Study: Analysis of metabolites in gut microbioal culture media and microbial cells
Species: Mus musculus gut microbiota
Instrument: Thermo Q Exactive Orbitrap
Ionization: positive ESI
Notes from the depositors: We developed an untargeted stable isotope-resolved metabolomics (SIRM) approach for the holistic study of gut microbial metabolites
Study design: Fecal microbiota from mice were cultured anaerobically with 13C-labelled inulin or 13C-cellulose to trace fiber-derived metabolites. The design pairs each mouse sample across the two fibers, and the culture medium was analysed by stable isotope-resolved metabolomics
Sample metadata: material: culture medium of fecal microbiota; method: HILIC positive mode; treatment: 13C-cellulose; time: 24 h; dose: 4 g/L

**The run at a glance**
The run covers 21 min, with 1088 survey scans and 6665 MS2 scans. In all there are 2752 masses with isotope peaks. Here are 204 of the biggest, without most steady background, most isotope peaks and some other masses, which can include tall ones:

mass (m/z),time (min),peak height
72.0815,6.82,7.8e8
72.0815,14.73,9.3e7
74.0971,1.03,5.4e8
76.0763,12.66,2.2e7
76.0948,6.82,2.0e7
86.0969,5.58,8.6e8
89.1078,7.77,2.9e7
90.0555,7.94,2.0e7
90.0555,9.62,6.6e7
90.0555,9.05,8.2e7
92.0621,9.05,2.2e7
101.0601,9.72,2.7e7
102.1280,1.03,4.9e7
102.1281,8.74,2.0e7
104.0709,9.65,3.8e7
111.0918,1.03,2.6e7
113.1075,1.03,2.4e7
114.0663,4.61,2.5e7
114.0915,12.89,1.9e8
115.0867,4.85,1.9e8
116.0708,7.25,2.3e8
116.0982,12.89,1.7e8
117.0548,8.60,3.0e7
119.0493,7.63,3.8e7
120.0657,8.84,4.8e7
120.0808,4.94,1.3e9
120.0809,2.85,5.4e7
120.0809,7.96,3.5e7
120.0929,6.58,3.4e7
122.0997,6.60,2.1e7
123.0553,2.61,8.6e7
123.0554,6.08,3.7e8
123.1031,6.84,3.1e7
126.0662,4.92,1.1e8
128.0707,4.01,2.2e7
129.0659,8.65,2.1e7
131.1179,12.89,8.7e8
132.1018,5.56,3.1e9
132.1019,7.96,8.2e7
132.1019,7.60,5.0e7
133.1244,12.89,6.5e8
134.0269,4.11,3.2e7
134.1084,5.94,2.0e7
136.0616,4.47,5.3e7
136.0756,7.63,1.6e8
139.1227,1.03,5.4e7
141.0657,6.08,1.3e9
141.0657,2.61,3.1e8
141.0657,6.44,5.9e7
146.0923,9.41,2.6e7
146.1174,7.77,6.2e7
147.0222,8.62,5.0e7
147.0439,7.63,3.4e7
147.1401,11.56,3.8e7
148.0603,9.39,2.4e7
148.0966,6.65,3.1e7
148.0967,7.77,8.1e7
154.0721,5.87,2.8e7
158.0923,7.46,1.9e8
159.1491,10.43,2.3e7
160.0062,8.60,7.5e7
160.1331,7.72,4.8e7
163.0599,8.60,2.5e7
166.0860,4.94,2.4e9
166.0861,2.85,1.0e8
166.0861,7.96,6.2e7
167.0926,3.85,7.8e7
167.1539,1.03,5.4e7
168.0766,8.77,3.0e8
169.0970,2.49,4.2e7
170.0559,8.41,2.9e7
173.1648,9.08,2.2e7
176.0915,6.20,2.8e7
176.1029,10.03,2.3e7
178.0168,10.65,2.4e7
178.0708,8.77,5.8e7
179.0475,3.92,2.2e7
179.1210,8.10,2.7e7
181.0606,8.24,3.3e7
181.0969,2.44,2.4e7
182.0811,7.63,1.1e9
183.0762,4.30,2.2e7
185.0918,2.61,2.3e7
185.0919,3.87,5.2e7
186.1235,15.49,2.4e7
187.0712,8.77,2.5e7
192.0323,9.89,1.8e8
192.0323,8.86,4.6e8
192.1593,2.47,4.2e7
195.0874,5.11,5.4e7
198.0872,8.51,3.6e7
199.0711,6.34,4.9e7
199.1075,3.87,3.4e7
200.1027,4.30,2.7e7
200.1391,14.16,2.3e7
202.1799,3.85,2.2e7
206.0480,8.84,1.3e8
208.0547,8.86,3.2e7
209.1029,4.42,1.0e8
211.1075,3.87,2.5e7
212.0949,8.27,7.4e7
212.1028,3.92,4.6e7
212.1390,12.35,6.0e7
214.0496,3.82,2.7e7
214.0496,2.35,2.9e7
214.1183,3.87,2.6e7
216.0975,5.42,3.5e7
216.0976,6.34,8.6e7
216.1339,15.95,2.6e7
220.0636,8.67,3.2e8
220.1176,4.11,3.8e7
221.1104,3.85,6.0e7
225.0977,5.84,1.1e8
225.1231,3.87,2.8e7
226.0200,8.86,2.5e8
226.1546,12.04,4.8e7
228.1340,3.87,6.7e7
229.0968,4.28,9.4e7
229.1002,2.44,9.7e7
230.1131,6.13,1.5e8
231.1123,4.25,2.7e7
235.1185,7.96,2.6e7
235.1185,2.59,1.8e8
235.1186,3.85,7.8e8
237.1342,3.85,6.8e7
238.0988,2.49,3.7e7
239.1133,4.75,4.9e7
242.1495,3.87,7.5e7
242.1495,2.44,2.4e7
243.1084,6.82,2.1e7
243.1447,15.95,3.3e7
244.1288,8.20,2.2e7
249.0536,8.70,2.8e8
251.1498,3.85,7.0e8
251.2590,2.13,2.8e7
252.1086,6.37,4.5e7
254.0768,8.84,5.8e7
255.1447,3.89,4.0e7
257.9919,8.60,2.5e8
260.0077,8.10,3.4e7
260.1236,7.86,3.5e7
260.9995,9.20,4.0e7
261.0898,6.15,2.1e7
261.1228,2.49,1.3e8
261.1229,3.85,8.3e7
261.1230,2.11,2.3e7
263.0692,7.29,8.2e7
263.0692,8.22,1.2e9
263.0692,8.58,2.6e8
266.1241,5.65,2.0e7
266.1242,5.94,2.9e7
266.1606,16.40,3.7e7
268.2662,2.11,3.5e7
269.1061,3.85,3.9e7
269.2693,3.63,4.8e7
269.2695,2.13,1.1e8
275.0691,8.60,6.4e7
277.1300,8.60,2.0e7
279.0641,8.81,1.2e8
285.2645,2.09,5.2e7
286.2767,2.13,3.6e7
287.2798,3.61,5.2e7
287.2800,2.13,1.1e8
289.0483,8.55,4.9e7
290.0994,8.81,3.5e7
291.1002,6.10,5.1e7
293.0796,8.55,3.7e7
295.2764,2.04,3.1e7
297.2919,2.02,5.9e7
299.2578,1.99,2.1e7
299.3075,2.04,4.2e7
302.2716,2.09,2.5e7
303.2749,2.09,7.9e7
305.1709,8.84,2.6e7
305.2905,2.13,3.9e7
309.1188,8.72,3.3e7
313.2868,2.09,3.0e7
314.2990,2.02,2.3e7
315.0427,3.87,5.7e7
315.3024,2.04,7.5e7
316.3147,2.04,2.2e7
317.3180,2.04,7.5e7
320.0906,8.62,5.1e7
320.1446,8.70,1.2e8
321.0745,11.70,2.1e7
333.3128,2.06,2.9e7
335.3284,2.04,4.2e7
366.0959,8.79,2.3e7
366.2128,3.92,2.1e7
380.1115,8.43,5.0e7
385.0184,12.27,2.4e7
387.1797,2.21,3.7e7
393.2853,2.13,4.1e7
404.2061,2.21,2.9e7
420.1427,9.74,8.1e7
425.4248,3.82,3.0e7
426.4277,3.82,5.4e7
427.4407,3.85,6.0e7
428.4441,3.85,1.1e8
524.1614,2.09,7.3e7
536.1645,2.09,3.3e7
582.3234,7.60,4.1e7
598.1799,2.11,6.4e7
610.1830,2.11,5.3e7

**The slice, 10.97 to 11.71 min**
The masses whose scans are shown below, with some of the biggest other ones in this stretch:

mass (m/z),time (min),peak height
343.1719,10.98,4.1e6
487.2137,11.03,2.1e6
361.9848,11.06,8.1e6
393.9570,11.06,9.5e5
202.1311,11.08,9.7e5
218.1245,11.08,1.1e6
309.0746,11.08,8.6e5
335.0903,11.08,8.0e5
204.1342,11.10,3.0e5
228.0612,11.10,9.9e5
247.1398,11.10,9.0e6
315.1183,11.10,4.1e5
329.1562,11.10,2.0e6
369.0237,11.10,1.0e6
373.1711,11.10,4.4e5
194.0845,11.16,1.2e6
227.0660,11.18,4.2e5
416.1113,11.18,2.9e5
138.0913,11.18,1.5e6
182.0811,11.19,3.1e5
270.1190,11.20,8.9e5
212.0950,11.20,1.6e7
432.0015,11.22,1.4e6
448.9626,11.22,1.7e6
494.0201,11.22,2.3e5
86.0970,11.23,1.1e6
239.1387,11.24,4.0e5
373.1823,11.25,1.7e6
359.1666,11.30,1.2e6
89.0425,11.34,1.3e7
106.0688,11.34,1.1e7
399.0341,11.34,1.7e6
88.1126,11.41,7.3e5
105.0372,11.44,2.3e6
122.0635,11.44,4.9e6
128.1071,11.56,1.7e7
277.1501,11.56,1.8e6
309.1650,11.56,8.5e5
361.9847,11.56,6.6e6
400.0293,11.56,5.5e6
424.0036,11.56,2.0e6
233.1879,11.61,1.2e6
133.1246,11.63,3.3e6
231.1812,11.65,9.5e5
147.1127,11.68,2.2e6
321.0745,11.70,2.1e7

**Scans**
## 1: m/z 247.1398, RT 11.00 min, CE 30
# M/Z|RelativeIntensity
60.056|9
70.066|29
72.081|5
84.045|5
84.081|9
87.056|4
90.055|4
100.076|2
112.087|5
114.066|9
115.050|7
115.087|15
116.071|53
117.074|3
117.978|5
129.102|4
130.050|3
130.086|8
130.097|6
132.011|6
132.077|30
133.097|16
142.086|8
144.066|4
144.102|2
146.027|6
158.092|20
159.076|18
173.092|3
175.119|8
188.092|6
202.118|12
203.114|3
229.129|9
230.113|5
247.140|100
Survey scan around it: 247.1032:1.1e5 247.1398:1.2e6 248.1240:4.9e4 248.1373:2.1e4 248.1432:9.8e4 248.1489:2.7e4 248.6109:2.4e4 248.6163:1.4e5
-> The ion is C9H19N4O4+. Class: Carboxylic acids and derivatives.
Fragment ions: 70.066 = C4H8N+ | 72.081 = C4H10N+ | 84.045 = C4H6NO+ | 84.081 = C5H10N+ | 87.056 = C3H7N2O+ | 90.055 = C3H8NO2+ | 112.087 = C5H10N3+ | 114.066 = C4H8N3O+ | 115.050 = C4H7N2O2+ | 115.087 = C5H11N2O+ | 116.071 = C5H10NO2+ | 129.102 = C6H13N2O+ | 130.050 = C5H8NO3+ | 130.086 = C6H12NO2+ | 130.097 = C5H12N3O+ | 132.077 = C4H10N3O2+ | 133.097 = C5H13N2O2+ | 142.086 = C7H12NO2+ | 144.066 = C6H10NO3+ | 158.092 = C6H12N3O2+ (C3H7NO2 lost) | 159.076 = C6H11N2O3+ (C3H8N2O lost) | 173.092 = C7H13N2O3+ (C2H6N2O lost) | 175.119 = C6H15N4O2+ (C3H4O2 lost) | 188.092 = C8H14NO4+ (CH5N3 lost) | 202.118 = C8H16N3O3+ (CH3NO lost) | 203.114 = C7H15N4O3+ (C2H4O lost) | 229.129 = C9H17N4O3+ (H2O lost) | 230.113 = C9H16N3O4+ (NH3 lost) | 247.140 = precursor

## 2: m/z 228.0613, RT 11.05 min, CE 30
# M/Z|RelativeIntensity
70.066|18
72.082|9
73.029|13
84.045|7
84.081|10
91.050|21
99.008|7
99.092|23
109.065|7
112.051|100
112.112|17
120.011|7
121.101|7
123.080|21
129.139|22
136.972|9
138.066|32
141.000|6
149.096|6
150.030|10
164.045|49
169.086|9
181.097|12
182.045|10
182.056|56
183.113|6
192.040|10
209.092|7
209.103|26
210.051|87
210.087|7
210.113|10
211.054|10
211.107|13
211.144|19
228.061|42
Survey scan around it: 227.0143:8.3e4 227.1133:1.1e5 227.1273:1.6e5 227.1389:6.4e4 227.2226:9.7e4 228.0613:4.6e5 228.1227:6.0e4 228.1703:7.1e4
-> Ion C8H10N3O5+, likely [M+H]+ of C8H9N3O5; structure open. Class: Carboxylic acids and derivatives.
Ranked candidates for C8H9N3O5 [M+H]+: 2-[(2-oxo-1H-pyrimidin-6-yl)amino]butanedioic acid, O=C(O)CC(Nc1ccnc(=O)[nH]1)C(=O)O, p=29% | 2-[(2-oxo-1H-pyrazin-3-yl)amino]butanedioic acid, O=C(O)CC(Nc1ncc[nH]c1=O)C(=O)O, p=7% | something else, p=64%
Fragment ions: 70.066 = C4H8N+ | 73.029 = C3H5O2+ | 84.045 = C4H6NO+ | 84.081 = C5H10N+ | 91.050 = C2H7N2O2+ | 99.008 = C4H3O3+ | 109.065 = C7H9O+ | 112.051 = C4H6N3O+ | 138.066 = C6H8N3O+ (C2H2O4 lost) | 150.030 = C6H4N3O2+ (C2H6O3 lost) | 164.045 = C7H6N3O2+ (CH2O2 + H2O lost) | 182.056 = C7H8N3O3+ (CH2O2 lost) | 192.040 = C8H6N3O3+ (2 H2O lost) | 210.051 = C8H8N3O4+ (H2O lost) | 228.061 = precursor

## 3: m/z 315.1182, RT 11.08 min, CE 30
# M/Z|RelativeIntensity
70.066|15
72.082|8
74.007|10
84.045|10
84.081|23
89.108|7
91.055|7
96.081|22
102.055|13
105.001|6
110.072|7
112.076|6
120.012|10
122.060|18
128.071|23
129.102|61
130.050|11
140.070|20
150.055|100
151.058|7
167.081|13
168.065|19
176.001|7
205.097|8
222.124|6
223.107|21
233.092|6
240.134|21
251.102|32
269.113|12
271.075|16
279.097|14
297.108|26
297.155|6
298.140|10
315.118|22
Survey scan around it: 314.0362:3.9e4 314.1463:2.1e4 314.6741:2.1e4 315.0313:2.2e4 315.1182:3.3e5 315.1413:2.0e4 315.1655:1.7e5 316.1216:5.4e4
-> Ion C13H19N2O7+, likely [M+H]+ of C13H18N2O7; structure open.
Fragment ions: 70.066 = C4H8N+ | 72.082 = C4H10N+ | 84.045 = C4H6NO+ | 84.081 = C5H10N+ | 89.108 = C4H13N2+ | 91.055 = C7H7+ | 96.081 = C6H10N+ | 102.055 = C4H8NO2+ | 112.076 = C6H10NO+ | 122.060 = C7H8NO+ | 128.071 = C6H10NO2+ | 129.102 = C6H13N2O+ | 130.050 = C5H8NO3+ | 140.070 = C7H10NO2+ | 150.055 = C8H8NO2+ | 167.081 = C8H11N2O2+ | 168.065 = C8H10NO3+ | 205.097 = C11H13N2O2+ | 223.107 = C11H15N2O3+ (C2H4O4 lost) | 233.092 = C12H13N2O3+ | 251.102 = C12H15N2O4+ (CH2O2 + H2O lost) | 269.113 = C12H17N2O5+ (CH2O2 lost) | 279.097 = C13H15N2O5+ (2 H2O lost) | 297.108 = C13H17N2O6+ (H2O lost) | 315.118 = precursor

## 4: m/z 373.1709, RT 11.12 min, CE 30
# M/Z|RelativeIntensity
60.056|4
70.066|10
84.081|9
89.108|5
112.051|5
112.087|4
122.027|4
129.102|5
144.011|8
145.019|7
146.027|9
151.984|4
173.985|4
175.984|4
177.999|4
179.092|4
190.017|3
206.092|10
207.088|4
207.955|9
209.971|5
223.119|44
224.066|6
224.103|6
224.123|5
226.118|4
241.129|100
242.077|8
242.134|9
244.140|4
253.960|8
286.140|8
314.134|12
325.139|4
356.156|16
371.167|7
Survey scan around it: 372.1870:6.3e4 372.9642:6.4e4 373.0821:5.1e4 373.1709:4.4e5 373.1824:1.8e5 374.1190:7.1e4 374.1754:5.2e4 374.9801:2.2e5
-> Ion C15H25N4O7+, likely [M+H]+ of C15H24N4O7; structure open.
Fragment ions: 70.066 = C4H8N+ | 84.081 = C5H10N+ | 89.108 = C4H13N2+ | 112.051 = C4H6N3O+ | 129.102 = C6H13N2O+ | 151.984 = C2H2NO7+ | 177.999 = C4H4NO7+ | 206.092 = C10H12N3O2+ | 224.066 = C9H10N3O4+ | 224.103 = C10H14N3O3+ | 241.129 = C10H17N4O3+ | 242.077 = C9H12N3O5+ | 286.140 = C12H20N3O5+ (C3H5NO2 lost) | 314.134 = C13H20N3O6+ (C2H5NO lost)

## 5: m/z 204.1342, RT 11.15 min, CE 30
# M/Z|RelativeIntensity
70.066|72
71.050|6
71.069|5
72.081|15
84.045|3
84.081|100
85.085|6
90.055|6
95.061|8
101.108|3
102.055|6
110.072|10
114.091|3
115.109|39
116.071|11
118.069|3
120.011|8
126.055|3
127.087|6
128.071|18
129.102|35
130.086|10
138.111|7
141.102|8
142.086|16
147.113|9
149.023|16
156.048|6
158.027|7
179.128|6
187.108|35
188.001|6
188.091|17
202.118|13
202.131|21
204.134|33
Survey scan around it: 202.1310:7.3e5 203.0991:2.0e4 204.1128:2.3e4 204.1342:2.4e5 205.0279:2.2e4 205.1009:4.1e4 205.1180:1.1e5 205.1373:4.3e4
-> Ion C8H18N3O3+, likely [M+H]+ of C8H17N3O3; structure open. Class: Carboxylic acids and derivatives.
Fragment ions: 70.066 = C4H8N+ | 71.050 = C4H7O+ | 72.081 = C4H10N+ | 84.081 = C5H10N+ | 90.055 = C3H8NO2+ | 95.061 = C5H7N2+ | 102.055 = C4H8NO2+ | 110.072 = C5H8N3+ | 116.071 = C5H10NO2+ (C3H8N2O lost) | 127.087 = C6H11N2O+ (C2H7NO2 lost) | 128.071 = C6H10NO2+ (C2H8N2O lost) | 129.102 = C6H13N2O+ (C2H5NO2 lost) | 130.086 = C6H12NO2+ (C2H6N2O lost) | 141.102 = C7H13N2O+ (CH5NO2 lost) | 142.086 = C7H12NO2+ (CH6N2O lost) | 147.113 = C6H15N2O2+ (C2H3NO lost) | 187.108 = C8H15N2O3+ (NH3 lost) | 204.134 = precursor

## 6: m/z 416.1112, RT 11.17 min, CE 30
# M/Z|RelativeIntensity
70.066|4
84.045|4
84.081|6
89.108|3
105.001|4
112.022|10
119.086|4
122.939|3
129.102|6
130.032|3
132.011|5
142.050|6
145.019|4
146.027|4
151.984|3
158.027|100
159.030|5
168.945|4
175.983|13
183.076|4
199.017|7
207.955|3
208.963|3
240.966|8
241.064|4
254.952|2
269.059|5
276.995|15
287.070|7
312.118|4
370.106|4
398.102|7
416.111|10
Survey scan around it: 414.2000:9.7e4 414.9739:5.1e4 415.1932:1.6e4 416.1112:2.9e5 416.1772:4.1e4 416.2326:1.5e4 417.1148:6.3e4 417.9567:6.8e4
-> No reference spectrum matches. Candidate ion formulas, none certain: C16H22N3O8S+, score 0.50. Top candidate: [M+H]+ of C16H21N3O8S. If C16H22N3O8S+: assigned product ions: 398.102 C16H20N3O7S+, 370.106 C15H20N3O6S+, 312.118 C13H18N3O6+, 287.070 C11H15N2O5S+, 269.059 C11H13N2O4S+, 241.064 C10H13N2O3S+, 199.017 C7H7N2O3S+, 175.983 C4H2NO7+, 158.027 C6H8NO2S+, 142.050 C6H8NO3+, 132.011 C4H6NO2S+, 129.102 C6H13N2O+, 119.086 C9H11+, 112.022 C5H6NS+, 105.001 C3H5O2S+, 84.081 C5H10N+, 84.045 C4H6NO+.

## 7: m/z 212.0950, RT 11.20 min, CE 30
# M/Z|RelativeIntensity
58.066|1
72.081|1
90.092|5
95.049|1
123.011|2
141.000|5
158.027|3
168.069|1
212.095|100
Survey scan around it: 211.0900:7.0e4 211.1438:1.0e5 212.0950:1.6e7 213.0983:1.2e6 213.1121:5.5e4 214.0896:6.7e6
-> Best ion formula, uncertain: C7H18NO4S+. Class: Organic sulfonic acids and derivatives.
Ranked candidates for C7H17NO4S [M+H]+: C[N+](C)(CCO)CCCS(=O)(=O)[O-], p=28% | CCN(CCO)CCCS(=O)(=O)O (in silico), p=3% | something else, p=69%
Fragment ions: 58.066 = C3H8N+ | 72.081 = C4H10N+ | 90.092 = C4H12NO+ | 95.049 = C6H7O+ | 123.011 = C3H7O3S+ (C4H11NO lost) | 168.069 = C5H14NO3S+ (C2H4O lost) | 212.095 = precursor

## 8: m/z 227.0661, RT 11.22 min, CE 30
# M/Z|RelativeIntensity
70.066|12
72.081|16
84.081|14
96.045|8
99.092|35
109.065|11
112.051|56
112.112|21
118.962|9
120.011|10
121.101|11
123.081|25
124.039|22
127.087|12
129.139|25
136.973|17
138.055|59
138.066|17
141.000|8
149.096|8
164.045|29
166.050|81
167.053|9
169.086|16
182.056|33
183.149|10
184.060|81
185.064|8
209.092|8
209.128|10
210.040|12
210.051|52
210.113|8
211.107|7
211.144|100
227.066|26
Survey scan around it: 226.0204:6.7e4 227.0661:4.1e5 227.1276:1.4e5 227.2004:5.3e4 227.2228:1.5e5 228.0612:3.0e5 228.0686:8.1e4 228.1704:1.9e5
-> Best ion formula, uncertain: C9H11N2O5+. The spectrum may be mixed.

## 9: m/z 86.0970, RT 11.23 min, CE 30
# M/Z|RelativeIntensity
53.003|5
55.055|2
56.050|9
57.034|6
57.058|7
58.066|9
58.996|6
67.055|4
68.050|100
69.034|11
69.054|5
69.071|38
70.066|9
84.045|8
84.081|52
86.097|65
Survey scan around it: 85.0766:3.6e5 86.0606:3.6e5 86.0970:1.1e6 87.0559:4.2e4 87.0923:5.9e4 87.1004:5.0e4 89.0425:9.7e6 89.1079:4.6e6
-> Best ion formula, uncertain: C5H12N+.

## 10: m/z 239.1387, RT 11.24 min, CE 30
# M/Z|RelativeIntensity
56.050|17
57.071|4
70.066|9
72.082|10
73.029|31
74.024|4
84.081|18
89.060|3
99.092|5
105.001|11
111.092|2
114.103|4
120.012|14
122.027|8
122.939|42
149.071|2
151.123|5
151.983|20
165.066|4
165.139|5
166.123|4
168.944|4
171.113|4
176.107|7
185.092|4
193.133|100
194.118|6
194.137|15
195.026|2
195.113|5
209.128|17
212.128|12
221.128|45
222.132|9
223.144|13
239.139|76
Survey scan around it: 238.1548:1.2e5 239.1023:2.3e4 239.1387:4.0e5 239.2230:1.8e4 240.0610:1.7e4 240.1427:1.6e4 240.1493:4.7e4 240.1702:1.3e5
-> Best ion formula, uncertain: C12H19N2O3+.
Fragment ions: 56.050 = C3H6N+ | 57.071 = C4H9+ | 70.066 = C4H8N+ | 72.082 = C4H10N+ | 73.029 = C3H5O2+ | 84.081 = C5H10N+ | 99.092 = C5H11N2+ | 151.123 = C9H15N2+ (C3H4O3 lost) | 165.139 = C10H17N2+ (C2H2O3 lost) | 166.123 = C10H16NO+ (C2H3NO2 lost) | 171.113 = C8H15N2O2+ (C4H4O lost) | 176.107 = C11H14NO+ (CH5NO2 lost) | 193.133 = C11H17N2O+ (CH2O2 lost) | 194.118 = C11H16NO2+ (CH3NO lost) | 195.113 = C10H15N2O2+ (C2H4O lost) | 209.128 = C11H17N2O2+ (CH2O lost) | 212.128 = C11H18NO3+ (HCN lost) | 221.128 = C12H17N2O2+ (H2O lost) | 239.139 = precursor

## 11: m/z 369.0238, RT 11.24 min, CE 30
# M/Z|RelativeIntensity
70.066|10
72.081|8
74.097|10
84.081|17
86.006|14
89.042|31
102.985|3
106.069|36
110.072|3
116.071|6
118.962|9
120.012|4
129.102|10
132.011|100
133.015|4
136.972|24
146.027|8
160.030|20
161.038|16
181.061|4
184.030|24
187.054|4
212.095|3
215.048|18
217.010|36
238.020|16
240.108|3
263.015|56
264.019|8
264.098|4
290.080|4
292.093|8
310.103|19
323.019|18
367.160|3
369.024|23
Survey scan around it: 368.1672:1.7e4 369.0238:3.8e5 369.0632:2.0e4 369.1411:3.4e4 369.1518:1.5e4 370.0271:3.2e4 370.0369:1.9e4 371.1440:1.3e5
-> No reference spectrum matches. Candidate ion formulas, none certain: C10H13N2O11S+, score 0.19. Losses from the precursor: CH2O2 to 323.019. Small ions: 129.102 C6H13N2O+, 116.071 C5H10NO2+, 84.081 C5H10N+, 74.097 C4H12N+, 72.081 C4H10N+, 70.066 C4H8N+.

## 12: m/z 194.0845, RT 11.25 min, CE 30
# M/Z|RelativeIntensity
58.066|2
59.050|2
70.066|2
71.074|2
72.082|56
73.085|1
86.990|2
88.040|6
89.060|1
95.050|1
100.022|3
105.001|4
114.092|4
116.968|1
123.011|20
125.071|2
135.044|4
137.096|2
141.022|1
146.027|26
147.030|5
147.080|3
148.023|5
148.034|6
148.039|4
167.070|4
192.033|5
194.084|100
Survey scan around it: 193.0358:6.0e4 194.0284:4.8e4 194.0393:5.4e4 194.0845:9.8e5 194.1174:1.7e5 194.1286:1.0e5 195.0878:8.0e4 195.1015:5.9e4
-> Best ion formula, uncertain: C7H16NO3S+.
Ranked candidates for C7H17NO4S [M+H-H2O]+: 3-[2-hydroxypropyl(methyl)amino]propane-1-sulfonic acid, CC(O)CN(C)CCCS(=O)(=O)O, p=14% | C[N+](C)(CCO)CCCS(=O)(=O)[O-], p=3% | something else, p=83%
Fragment ions: 72.082 = C4H10N+ | 88.040 = C3H6NO2+ | 100.022 = C4H6NS+ | 105.001 = C3H5O2S+ (C4H11NO lost) | 114.092 = C6H12NO+ (CH4O2S lost) | 123.011 = C3H7O3S+ (C4H9N lost) | 146.027 = C5H8NO2S+ | 194.084 = precursor

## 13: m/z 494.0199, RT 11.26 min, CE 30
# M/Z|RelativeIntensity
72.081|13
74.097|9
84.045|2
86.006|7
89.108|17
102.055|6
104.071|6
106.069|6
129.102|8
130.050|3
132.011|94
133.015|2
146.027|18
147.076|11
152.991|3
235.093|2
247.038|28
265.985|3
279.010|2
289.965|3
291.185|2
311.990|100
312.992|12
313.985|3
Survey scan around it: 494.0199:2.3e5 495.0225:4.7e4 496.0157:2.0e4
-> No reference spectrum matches. Candidate ion formulas, none certain: C14H17N5O9PS2+, score 0.16. Small ions: 147.076 C5H11N2O3+, 129.102 C6H13N2O+, 104.071 C4H10NO2+, 102.055 C4H8NO2+, 89.108 C4H13N2+, 74.097 C4H12N+, 72.081 C4H10N+.

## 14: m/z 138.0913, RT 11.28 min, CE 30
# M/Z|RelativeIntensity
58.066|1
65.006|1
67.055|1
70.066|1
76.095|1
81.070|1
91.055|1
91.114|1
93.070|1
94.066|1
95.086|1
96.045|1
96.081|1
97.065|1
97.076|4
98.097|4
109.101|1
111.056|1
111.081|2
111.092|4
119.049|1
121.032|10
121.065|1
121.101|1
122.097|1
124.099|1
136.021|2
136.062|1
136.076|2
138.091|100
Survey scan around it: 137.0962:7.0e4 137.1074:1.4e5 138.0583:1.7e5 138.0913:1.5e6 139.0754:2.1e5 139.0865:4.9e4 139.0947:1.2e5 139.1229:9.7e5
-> The ion is C8H12NO+.

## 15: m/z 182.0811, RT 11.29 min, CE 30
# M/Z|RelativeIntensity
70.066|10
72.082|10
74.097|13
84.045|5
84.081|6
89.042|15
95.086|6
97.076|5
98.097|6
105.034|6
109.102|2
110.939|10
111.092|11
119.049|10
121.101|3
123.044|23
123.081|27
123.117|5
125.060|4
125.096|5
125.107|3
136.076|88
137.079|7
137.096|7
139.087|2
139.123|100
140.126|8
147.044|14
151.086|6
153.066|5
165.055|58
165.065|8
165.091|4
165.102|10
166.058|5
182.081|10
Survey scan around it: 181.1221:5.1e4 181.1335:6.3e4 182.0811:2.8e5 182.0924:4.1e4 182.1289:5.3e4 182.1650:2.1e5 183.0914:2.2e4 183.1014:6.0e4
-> The ion is C9H12NO3+. Class: Carboxylic acids and derivatives. The spectrum may be mixed.
Fragment ions: 70.066 = C4H8N+ | 84.045 = C4H6NO+ (C5H6O2 lost) | 84.081 = C5H10N+ (C4H2O3 lost) | 95.086 = C7H11+ (C2HNO3 lost) | 98.097 = C6H12N+ (C3O3 lost) | 105.034 = C7H5O+ (C2H7NO2 lost) | 119.049 = C8H7O+ (CH5NO2 lost) | 123.044 = C7H7O2+ (C2H5NO lost) | 123.081 = C8H11O+ (CHNO2 lost) | 136.076 = C8H10NO+ (CH2O2 lost) | 147.044 = C9H7O2+ (H2O + NH3 lost) | 165.055 = C9H9O3+ (NH3 lost) | 182.081 = precursor

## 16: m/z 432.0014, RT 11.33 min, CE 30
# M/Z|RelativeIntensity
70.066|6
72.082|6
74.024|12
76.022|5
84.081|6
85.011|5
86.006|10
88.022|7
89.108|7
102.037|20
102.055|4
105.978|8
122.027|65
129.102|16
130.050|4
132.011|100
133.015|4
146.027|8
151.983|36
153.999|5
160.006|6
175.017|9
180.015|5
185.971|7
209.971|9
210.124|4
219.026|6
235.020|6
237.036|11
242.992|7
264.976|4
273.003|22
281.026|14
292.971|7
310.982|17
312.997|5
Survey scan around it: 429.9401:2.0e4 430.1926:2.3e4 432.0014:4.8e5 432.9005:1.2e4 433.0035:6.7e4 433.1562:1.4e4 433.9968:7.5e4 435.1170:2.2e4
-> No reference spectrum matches. Candidate ion formulas, none certain: C10H14N3O12S2+, score 0.20. Small ions: 129.102 C6H13N2O+, 89.108 C4H13N2+, 84.081 C5H10N+, 74.024 C2H4NO2+, 72.082 C4H10N+, 70.066 C4H8N+.

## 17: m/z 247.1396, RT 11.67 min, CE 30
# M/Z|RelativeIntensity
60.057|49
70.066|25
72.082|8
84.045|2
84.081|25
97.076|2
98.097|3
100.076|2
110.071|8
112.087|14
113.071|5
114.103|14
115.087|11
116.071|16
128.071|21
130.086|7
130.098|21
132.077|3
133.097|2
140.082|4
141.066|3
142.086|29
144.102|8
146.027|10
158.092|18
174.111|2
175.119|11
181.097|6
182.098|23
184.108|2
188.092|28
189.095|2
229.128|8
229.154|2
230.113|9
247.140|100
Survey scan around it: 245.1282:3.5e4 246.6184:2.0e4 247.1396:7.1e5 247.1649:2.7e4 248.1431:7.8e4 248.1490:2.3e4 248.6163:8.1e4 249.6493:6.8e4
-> Ion C9H19N4O4+, likely [M+H]+ of C9H18N4O4; structure open. Class: Carboxylic acids and derivatives.
Fragment ions: 70.066 = C4H8N+ | 72.082 = C4H10N+ | 84.045 = C4H6NO+ | 84.081 = C5H10N+ | 97.076 = C5H9N2+ | 98.097 = C6H12N+ | 100.076 = C5H10NO+ | 110.071 = C5H8N3+ | 112.087 = C5H10N3+ | 113.071 = C5H9N2O+ | 114.103 = C5H12N3+ | 115.087 = C5H11N2O+ | 116.071 = C5H10NO2+ | 128.071 = C6H10NO2+ | 130.086 = C6H12NO2+ | 130.098 = C5H12N3O+ | 132.077 = C4H10N3O2+ | 133.097 = C5H13N2O2+ | 140.082 = C6H10N3O+ | 141.066 = C6H9N2O2+ | 142.086 = C7H12NO2+ | 144.102 = C7H14NO2+ | 158.092 = C6H12N3O2+ (C3H7NO2 lost) | 175.119 = C6H15N4O2+ (C3H4O2 lost) | 184.108 = C8H14N3O2+ (CH5NO2 lost) | 188.092 = C8H14NO4+ (CH5N3 lost) | 230.113 = C9H16N3O4+ (NH3 lost) | 247.140 = precursor

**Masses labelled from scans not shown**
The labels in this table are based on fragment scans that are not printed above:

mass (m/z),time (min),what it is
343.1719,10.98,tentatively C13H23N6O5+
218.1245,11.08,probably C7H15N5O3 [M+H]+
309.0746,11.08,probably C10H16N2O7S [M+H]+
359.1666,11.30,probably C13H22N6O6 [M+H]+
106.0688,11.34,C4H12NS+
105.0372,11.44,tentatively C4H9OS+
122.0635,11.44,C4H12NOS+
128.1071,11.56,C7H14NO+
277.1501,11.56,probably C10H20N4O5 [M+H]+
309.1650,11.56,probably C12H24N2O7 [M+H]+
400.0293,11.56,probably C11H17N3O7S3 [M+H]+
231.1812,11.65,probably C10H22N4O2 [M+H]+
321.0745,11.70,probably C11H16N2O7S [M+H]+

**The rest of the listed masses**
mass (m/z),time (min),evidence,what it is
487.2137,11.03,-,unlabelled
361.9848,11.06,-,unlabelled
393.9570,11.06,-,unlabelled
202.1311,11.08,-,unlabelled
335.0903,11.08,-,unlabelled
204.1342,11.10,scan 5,probably C8H17N3O3 [M+H]+
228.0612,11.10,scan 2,probably C8H9N3O5 [M+H]+
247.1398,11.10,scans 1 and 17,probably C9H18N4O4 [M+H]+
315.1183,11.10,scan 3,probably C13H18N2O7 [M+H]+
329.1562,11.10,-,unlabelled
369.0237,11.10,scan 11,unlabelled
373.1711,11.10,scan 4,probably C15H24N4O7 [M+H]+
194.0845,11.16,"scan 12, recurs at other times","tentatively C7H16NO3S+ (perhaps background, or a peak's tail)"
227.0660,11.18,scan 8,tentatively C9H11N2O5+ (the spectrum may be mixed)
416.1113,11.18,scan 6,unlabelled
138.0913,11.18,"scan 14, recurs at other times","probably C8H12NO+ (perhaps background, or a peak's tail)"
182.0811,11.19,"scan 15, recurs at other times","C9H12NO3+ (the spectrum may be mixed) (perhaps background, or a peak's tail)"
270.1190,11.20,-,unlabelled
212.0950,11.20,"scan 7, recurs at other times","tentatively C7H18NO4S+ (perhaps background, or a peak's tail)"
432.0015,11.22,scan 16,unlabelled
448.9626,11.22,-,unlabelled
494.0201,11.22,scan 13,unlabelled
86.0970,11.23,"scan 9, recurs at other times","tentatively C5H12N+ (perhaps background, or a peak's tail)"
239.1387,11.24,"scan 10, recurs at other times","tentatively C12H19N2O3+ (perhaps background, or a peak's tail)"
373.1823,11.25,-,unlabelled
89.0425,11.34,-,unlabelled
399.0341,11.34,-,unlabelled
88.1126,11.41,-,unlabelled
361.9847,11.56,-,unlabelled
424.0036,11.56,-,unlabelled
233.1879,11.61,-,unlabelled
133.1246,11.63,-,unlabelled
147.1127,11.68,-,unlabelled